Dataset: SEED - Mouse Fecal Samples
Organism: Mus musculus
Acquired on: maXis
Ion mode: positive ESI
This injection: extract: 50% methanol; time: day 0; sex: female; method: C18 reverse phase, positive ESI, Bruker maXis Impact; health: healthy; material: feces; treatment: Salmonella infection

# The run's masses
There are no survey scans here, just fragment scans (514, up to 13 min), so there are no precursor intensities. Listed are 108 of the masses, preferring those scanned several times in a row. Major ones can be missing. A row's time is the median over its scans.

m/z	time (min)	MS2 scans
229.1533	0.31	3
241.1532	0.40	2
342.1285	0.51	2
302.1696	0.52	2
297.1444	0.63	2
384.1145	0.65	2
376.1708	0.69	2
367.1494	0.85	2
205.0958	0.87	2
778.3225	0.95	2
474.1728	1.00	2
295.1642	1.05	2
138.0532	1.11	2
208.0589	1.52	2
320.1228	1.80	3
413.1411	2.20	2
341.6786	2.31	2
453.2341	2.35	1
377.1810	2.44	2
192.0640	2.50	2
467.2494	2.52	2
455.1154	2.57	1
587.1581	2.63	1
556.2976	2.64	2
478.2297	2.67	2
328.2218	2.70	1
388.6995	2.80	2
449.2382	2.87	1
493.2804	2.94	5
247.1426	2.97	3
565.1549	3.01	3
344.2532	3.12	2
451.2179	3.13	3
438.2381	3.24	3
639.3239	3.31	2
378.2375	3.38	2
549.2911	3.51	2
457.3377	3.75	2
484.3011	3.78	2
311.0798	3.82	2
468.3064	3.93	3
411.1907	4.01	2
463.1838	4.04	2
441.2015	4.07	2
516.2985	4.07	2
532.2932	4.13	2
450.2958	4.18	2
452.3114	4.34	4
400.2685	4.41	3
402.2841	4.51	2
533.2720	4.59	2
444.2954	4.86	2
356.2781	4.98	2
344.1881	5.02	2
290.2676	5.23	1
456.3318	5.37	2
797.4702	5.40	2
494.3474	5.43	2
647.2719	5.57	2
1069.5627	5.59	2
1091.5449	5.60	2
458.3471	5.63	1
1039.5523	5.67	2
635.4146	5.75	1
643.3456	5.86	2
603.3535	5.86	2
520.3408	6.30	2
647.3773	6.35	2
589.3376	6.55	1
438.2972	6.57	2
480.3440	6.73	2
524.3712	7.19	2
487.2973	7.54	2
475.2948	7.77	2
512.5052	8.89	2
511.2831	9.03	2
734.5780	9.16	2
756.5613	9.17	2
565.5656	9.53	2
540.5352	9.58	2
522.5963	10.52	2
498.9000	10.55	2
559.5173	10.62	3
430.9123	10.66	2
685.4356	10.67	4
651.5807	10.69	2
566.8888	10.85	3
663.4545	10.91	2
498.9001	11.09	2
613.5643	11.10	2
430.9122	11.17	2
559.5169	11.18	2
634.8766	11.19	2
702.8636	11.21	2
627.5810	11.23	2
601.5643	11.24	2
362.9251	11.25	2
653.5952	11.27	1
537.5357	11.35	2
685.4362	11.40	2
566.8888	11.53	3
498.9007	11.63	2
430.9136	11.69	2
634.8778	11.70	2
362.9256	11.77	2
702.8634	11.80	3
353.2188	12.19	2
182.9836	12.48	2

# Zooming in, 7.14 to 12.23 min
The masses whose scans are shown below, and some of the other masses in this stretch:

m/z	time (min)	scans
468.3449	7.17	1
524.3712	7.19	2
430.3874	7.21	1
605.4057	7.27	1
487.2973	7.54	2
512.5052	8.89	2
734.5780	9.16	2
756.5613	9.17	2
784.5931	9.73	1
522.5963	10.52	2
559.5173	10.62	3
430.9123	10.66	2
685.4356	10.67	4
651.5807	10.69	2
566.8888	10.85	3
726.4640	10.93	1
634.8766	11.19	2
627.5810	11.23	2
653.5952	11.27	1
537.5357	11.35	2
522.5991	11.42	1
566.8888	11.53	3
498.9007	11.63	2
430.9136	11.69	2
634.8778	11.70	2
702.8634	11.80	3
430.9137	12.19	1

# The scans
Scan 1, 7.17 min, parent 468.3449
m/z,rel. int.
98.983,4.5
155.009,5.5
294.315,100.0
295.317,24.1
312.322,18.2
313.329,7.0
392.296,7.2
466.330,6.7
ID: Likely the lipid LPE O-18:0 (C23H50NO6P, [M+H]+). (p = 0.88).
Peak formulas, by exact mass:
  m/z 98.983 H4O4P+
  m/z 155.009 C3H8O5P+
  m/z 294.315 C20H40N+
  m/z 312.322 C20H42NO+

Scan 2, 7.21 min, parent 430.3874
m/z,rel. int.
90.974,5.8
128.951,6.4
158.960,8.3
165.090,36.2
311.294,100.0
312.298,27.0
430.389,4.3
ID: [M]+ of C25H52NO4; a weak lead is bis(2-hydroxyethyl)-methyl-(2-octadecanoyloxyethyl)azanium, CCCCCCCCCCCCCCCCCC(=O)OCC[N+](C)(CCO)CCO or something close to it. A better scan would help confirm this. (p = 0.56).
Peak formulas, by exact mass:
  m/z 165.090 C10H13O2+
  m/z 311.294 C20H39O2+
  m/z 430.389 C25H52NO4+ (precursor)

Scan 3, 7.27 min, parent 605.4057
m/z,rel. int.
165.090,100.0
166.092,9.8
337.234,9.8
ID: C35H57O8+; most likely C35H56O8 as [M+H]+. No structure assigned. (p = 0.77). Likely class: Prenol lipids.
Peak formulas, by exact mass:
  m/z 165.090 C10H13O2+
  m/z 337.234 C20H33O4+

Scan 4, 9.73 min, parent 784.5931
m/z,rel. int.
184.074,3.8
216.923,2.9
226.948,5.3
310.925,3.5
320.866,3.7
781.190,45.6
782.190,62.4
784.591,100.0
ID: Ion formula C42H83NNaO10+; adduct and structure open. Another ion of the same compound would help confirm this.

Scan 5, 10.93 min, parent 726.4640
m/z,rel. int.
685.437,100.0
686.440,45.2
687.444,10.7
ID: Tentative formulas, best first: C35H68NO14+ 0.09. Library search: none.

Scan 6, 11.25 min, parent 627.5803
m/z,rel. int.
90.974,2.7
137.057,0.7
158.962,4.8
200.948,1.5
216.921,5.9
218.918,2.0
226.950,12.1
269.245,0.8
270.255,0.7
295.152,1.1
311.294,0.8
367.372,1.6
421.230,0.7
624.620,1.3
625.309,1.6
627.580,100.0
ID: Reads as inorganic or metal-containing ion. (p = 0.80)

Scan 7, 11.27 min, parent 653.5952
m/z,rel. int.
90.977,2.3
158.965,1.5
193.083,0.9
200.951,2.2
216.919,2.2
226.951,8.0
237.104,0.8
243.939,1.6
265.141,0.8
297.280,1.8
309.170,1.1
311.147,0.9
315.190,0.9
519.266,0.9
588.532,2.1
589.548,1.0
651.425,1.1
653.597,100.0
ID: Reads as inorganic or metal-containing ion. A better scan would help confirm this. (p = 0.78)

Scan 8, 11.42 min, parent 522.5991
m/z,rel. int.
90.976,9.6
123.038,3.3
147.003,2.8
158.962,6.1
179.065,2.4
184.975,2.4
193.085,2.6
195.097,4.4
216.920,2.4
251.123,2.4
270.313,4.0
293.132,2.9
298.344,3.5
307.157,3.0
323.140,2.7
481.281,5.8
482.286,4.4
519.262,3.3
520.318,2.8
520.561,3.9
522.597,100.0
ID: Ion formula probably C36H76N+. A better scan would help confirm this.

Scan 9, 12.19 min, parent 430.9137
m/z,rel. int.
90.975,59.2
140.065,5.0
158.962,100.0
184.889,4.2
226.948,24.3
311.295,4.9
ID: Reads as salt cluster ion. (p = 0.80)

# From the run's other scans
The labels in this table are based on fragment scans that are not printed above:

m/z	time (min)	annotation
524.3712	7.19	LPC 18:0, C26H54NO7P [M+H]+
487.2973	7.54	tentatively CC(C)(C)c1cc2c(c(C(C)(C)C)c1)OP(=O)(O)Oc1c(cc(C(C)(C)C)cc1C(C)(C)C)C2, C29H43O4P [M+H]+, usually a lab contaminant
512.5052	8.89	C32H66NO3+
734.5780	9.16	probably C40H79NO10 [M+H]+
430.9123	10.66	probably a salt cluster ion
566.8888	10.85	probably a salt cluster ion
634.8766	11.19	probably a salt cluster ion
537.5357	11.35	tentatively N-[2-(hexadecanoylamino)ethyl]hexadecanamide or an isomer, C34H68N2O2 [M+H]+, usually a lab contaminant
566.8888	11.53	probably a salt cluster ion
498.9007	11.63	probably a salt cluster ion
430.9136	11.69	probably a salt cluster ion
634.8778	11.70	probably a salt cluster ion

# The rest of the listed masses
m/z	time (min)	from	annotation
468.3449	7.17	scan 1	likely LPE O-18:0, C23H50NO6P [M+H]+
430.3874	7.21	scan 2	tentatively bis(2-hydroxyethyl)-methyl-(2-octadecanoyloxyethyl)azanium or an isomer, C25H52NO4 [M]+, usually a lab contaminant
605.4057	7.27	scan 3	probably C35H56O8 [M+H]+
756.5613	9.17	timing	probably [M+Na]+ of the molecule that gives 734.5780 (C40H79NO10)
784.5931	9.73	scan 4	probably C42H83NNaO10+
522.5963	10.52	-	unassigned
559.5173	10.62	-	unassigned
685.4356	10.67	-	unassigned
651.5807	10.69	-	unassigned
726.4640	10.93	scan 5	unassigned
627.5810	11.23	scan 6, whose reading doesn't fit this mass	unassigned
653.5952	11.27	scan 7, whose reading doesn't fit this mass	unassigned
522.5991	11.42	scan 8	tentatively C36H76N+
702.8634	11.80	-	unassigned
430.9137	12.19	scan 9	probably a salt cluster ion

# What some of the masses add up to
- At 9.16 min, 2 masses probably come from one molecule, C40H79NO10: 734.5780 [M+H]+ and 756.5613 [M+Na]+.